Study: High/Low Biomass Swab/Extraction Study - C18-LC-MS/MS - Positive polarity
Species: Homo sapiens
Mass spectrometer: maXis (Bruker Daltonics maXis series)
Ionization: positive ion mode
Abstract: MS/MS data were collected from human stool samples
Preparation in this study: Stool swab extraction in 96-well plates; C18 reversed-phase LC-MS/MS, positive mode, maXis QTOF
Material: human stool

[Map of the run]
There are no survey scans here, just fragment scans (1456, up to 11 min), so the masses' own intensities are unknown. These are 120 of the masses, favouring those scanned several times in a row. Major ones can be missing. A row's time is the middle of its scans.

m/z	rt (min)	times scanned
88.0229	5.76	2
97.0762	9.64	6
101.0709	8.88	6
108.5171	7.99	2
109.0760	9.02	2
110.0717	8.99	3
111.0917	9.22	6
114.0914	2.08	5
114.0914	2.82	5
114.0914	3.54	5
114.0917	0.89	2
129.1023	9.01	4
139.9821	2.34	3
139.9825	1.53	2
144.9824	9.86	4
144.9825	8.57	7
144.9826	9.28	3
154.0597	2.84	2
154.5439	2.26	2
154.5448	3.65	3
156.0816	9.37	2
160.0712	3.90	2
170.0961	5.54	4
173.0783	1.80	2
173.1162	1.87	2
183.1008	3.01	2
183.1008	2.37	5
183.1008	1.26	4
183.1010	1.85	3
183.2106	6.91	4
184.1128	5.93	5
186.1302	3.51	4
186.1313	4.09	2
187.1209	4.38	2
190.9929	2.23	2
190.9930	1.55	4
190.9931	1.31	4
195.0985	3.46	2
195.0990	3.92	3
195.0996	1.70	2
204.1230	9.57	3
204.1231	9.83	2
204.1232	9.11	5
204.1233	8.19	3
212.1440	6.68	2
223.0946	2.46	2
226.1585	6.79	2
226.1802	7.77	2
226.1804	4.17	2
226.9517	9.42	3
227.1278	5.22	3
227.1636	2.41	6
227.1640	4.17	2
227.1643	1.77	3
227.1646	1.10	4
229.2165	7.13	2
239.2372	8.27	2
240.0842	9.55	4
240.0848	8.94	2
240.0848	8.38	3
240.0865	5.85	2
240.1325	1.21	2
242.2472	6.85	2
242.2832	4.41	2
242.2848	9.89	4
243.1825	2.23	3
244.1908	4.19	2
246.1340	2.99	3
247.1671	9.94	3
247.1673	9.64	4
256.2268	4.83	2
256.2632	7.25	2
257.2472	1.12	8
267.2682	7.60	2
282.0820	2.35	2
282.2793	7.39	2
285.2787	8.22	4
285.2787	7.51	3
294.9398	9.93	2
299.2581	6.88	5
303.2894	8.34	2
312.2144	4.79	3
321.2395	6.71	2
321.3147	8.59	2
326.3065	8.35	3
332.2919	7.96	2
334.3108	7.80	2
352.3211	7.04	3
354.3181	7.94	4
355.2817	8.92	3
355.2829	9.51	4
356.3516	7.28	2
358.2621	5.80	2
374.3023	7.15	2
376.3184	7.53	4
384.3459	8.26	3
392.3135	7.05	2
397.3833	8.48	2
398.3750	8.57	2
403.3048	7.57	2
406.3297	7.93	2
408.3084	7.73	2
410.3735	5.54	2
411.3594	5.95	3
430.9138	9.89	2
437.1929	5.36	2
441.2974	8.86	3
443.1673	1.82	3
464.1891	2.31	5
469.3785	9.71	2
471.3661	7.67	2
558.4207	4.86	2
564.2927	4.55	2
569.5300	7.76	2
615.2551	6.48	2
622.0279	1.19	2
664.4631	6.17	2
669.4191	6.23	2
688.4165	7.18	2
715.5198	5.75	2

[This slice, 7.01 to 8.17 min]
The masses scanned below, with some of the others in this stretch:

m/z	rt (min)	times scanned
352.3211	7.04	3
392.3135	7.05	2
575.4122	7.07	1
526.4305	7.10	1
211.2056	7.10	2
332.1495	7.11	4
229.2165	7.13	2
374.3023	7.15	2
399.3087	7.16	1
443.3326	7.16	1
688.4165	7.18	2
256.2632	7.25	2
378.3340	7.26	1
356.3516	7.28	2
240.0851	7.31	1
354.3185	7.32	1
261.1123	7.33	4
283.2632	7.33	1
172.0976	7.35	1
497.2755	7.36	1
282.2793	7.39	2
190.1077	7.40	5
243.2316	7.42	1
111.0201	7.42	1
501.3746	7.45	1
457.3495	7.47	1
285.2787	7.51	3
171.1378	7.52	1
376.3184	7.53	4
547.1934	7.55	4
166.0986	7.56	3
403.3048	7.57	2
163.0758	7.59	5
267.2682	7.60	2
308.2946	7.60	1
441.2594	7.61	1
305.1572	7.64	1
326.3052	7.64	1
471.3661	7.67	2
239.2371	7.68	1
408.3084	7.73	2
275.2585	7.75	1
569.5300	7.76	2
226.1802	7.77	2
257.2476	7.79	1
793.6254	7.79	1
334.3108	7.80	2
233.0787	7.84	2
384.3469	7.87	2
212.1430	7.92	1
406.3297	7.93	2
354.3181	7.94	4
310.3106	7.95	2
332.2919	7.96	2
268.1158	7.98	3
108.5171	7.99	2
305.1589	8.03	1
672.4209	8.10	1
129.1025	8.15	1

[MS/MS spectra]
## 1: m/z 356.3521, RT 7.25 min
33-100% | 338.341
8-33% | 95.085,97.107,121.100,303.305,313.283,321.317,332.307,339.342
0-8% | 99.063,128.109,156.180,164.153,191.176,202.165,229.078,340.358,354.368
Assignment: Ion formula C22H46NO2+; adduct and structure open.
Annotated peaks: m/z 95.085 C7H11+; m/z 121.100 C9H13+; m/z 303.305 C22H39+ (loss of 2 H2O + NH3); m/z 321.317 C22H41O+ (loss of H2O + NH3); m/z 338.341 C22H44NO+ (loss of H2O)

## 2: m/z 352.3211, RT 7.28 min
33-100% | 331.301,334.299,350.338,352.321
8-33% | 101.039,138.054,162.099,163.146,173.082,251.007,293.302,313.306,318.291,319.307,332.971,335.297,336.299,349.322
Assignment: Small ions: 101.039 C8H5+.

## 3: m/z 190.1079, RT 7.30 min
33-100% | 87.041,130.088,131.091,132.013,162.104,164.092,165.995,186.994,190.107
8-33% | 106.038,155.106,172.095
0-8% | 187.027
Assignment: Tentative composition C8H16NO4+. Some main peaks are unassigned, so the spectrum may be mixed.

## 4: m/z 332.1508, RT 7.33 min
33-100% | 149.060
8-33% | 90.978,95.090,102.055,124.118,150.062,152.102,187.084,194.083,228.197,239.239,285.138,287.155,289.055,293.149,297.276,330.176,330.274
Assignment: Tentative composition C18H22NO5+.
Annotated peaks: m/z 102.055 C4H8NO2+; m/z 149.060 C9H9O2+; m/z 194.083 C10H12NO3+

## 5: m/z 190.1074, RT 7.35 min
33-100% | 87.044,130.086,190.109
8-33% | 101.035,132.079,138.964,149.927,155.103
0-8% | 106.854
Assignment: Tentative composition C8H16NO4+.
Annotated peaks: m/z 87.044 C4H7O2+; m/z 130.086 C6H12NO2+ (loss of C2H4O2); m/z 190.109 C8H16NO4+ precursor

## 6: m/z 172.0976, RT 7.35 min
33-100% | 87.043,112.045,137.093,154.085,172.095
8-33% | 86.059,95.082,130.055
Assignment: Ion formula C8H14NO3+; adduct and structure open. A better scan would help confirm this.

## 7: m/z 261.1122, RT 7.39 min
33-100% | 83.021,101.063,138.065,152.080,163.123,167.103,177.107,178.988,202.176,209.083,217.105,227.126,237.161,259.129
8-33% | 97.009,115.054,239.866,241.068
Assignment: Losses from the precursor: H2S to 227.126, C6H10O4 to 115.054.

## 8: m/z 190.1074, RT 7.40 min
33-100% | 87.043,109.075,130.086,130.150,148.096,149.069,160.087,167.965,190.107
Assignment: Tentative composition C8H16NO4+.
Annotated peaks: m/z 87.043 C4H7O2+; m/z 130.086 C6H12NO2+ (loss of C2H4O2); m/z 148.096 C6H14NO3+ (loss of C2H2O); m/z 190.107 C8H16NO4+ precursor

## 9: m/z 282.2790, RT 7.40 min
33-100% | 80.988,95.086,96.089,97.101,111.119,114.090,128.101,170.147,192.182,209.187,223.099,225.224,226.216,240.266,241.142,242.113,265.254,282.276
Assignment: Losses from the precursor: NH3 to 265.254, C2H2O to 240.266, C4H8 to 226.216. Small ions: 97.101 C7H13+, 95.086 C7H11+.

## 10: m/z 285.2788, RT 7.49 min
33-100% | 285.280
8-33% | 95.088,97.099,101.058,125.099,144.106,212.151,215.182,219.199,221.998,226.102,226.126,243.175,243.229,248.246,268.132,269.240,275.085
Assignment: Tentative composition C18H37O2+. A better scan would help confirm this. Some main peaks are unassigned, so the spectrum may be mixed.

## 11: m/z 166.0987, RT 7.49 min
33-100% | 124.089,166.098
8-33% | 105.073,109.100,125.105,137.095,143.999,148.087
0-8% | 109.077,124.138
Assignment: Tentative composition C8H12N3O+. A better scan would help confirm this.

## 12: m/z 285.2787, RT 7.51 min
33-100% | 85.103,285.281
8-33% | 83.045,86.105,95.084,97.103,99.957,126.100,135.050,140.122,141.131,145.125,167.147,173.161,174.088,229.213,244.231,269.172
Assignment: Tentative composition C18H37O2+. Some main peaks are unassigned, so the spectrum may be mixed.

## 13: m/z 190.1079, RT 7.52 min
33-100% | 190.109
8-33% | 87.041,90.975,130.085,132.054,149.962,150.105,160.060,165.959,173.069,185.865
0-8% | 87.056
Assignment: Tentative composition C8H16NO4+.

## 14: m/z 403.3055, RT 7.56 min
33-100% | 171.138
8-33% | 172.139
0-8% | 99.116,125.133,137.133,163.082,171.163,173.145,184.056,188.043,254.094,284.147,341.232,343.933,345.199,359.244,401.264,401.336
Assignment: Likely formula C22H42O6 ([M+H]+, ion C22H43O6+).
Chance of each structure for C22H42O6 [M+H]+: Triethylene glycol bis(2-ethylhexanoate), CCCCC(CC)C(=O)OCCOCCOCCOC(=O)C(CC)CCCC 15%; something else 85%
Annotated peaks: m/z 99.116 C7H15+; m/z 125.133 C9H17+; m/z 137.133 C10H17+; m/z 171.138 C10H19O2+; m/z 341.232 C19H33O5+; m/z 359.244 C19H35O6+ (loss of C3H8)

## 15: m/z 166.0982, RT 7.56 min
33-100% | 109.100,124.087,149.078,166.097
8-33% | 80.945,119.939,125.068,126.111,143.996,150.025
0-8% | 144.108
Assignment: Tentative composition C8H12N3O+. A better scan would help confirm this.

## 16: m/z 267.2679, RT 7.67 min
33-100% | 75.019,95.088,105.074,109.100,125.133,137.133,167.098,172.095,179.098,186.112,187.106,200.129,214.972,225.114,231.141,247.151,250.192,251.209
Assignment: Tentative composition C18H35O+. A better scan would help confirm this. Some main peaks are unassigned, so the spectrum may be mixed.

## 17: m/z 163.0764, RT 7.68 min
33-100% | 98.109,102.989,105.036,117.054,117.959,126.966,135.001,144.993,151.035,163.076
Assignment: Tentative composition C10H11O2+. A better scan would help confirm this. Some main peaks are unassigned, so the spectrum may be mixed.

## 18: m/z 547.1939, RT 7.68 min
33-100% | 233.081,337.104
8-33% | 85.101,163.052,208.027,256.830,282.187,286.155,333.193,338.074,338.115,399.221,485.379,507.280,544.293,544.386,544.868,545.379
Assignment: Small ions: 85.101 C6H13+. Ranked ion formulas (unconfirmed): C26H31N2O11+ 0.08.

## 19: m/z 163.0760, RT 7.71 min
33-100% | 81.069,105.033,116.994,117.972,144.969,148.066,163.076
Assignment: Tentative composition C10H11O2+. A better scan would help confirm this.

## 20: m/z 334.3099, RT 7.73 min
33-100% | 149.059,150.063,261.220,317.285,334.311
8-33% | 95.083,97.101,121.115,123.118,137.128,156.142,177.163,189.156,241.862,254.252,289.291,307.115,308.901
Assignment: Losses from the precursor: NH3 to 317.285. Small ions: 123.118 C9H15+, 97.101 C7H13+.

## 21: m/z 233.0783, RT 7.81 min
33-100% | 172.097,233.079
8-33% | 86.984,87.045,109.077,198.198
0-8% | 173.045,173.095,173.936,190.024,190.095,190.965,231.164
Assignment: Small ions: 109.077 C6H9N2+, 87.045 C4H7O2+.

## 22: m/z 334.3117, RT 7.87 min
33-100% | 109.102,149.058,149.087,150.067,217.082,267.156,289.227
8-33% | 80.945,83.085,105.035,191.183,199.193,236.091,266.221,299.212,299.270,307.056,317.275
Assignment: Small ions: 109.102 C8H13+, 83.085 C6H11+.

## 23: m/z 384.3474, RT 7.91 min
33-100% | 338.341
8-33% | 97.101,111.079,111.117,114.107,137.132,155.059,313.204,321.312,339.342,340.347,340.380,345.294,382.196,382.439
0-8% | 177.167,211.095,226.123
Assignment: Ion formula C23H46NO3+; adduct and structure open.
Annotated peaks: m/z 97.101 C7H13+; m/z 111.079 C7H11O+; m/z 111.117 C8H15+; m/z 137.132 C10H17+; m/z 338.341 C22H44NO+ (loss of CH2O2)

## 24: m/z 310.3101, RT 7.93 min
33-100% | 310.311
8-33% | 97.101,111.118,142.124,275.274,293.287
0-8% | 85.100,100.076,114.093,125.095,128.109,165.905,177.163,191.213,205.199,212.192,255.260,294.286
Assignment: Probably FA 20:1 amide, C20H39NO, as [M+H]+.

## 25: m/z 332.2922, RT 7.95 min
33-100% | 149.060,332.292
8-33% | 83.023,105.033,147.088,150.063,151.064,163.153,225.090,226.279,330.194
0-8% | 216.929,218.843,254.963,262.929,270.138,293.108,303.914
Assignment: Appears at about the same time as scan 24, and the two masses fit one molecule, C20H39NO, as [M+H]+ there and [M+Na]+ here. That would make the ion C20H39NNaO+.

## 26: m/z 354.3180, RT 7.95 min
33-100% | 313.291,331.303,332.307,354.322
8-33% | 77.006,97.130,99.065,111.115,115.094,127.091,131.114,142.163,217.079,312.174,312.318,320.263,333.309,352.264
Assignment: Small ions: 99.065 C3H7N4+.

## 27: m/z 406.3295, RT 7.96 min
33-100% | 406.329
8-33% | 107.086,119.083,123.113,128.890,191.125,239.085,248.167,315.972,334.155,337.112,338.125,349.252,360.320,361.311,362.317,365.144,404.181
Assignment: Ion formula C23H45NNaO3+; adduct and structure open. This ion alone may not settle the call. Some main peaks are unassigned, so the spectrum may be mixed.

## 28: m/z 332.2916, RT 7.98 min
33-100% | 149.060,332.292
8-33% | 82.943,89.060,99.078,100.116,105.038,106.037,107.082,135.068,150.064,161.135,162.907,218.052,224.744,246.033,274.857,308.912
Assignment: Appears at about the same time as scan 24, and the two masses fit one molecule, C20H39NO, as [M+H]+ there and [M+Na]+ here. The ion is then C20H39NNaO+.

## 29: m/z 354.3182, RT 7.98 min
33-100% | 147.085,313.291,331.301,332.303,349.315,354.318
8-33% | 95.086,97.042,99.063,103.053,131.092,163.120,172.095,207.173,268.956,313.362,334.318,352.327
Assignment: Small ions: 95.086 C7H11+.

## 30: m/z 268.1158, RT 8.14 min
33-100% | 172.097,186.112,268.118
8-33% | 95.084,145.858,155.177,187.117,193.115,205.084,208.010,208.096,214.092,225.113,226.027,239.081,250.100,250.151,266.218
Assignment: Losses from the precursor: C2H4O2 to 208.096.

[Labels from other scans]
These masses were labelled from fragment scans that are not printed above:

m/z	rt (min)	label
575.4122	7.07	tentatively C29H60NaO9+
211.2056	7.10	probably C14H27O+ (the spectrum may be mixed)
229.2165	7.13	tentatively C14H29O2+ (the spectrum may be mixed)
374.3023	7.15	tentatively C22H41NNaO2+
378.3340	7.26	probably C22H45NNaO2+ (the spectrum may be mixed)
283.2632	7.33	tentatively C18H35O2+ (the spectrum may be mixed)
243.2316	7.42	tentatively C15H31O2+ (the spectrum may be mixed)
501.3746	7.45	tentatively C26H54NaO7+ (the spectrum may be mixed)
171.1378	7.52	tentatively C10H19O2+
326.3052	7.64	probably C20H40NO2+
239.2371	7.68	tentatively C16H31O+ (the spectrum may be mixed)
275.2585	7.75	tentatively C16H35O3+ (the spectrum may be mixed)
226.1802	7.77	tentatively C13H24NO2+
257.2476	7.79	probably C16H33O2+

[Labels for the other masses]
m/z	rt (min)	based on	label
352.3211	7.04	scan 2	not assigned
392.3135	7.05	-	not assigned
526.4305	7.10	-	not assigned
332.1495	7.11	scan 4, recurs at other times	tentatively C18H22NO5+ (perhaps background, or a peak's tail)
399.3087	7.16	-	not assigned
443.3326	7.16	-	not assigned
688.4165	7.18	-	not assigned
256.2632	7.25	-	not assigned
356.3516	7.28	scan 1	C22H46NO2+
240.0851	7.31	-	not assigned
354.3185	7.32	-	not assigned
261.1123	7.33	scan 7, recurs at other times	not assigned (perhaps background, or a peak's tail)
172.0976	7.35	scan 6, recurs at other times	probably C8H14NO3+ (perhaps background, or a peak's tail)
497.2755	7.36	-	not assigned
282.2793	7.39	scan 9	not assigned
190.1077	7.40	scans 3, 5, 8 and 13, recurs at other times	tentatively C8H16NO4+ (the spectrum may be mixed) (perhaps background, or a peak's tail)
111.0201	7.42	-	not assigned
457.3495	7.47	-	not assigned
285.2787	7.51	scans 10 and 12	tentatively C18H37O2+ (the spectrum may be mixed)
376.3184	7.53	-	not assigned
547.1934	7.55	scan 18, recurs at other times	not assigned (perhaps background, or a peak's tail)
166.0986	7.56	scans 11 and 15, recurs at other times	tentatively C8H12N3O+ (perhaps background, or a peak's tail)
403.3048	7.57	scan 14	probably C22H42O6 [M+H]+
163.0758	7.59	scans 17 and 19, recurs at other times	tentatively C10H11O2+ (the spectrum may be mixed) (perhaps background, or a peak's tail)
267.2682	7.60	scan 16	tentatively C18H35O+ (the spectrum may be mixed)
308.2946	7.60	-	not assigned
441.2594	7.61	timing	probably [M+K]+ of the molecule that gives 403.3048 (C22H42O6)
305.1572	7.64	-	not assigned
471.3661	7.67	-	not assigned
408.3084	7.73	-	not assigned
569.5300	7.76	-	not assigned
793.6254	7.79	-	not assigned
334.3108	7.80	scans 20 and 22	not assigned
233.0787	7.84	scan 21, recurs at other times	not assigned (perhaps background, or a peak's tail)
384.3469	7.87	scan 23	C23H46NO3+
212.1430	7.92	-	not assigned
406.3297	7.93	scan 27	probably C23H45NNaO3+ (the spectrum may be mixed)
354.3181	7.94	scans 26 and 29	not assigned
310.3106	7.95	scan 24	likely FA 20:1 amide, C20H39NO [M+H]+
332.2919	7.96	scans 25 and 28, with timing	probably [M+Na]+ of the molecule that gives 310.3106 (likely FA 20:1 amide)
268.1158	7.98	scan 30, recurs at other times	not assigned (perhaps background, or a peak's tail)
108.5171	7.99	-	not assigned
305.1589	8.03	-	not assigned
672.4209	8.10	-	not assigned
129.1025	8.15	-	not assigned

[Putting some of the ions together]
- At 7.57 min, 2 masses probably come from one molecule, C22H42O6: 403.3048 [M+H]+ and 441.2594 [M+K]+.
- At 7.95 min, 2 masses probably come from one molecule, likely FA 20:1 amide (C20H39NO): 310.3106 [M+H]+ and 332.2919 [M+Na]+.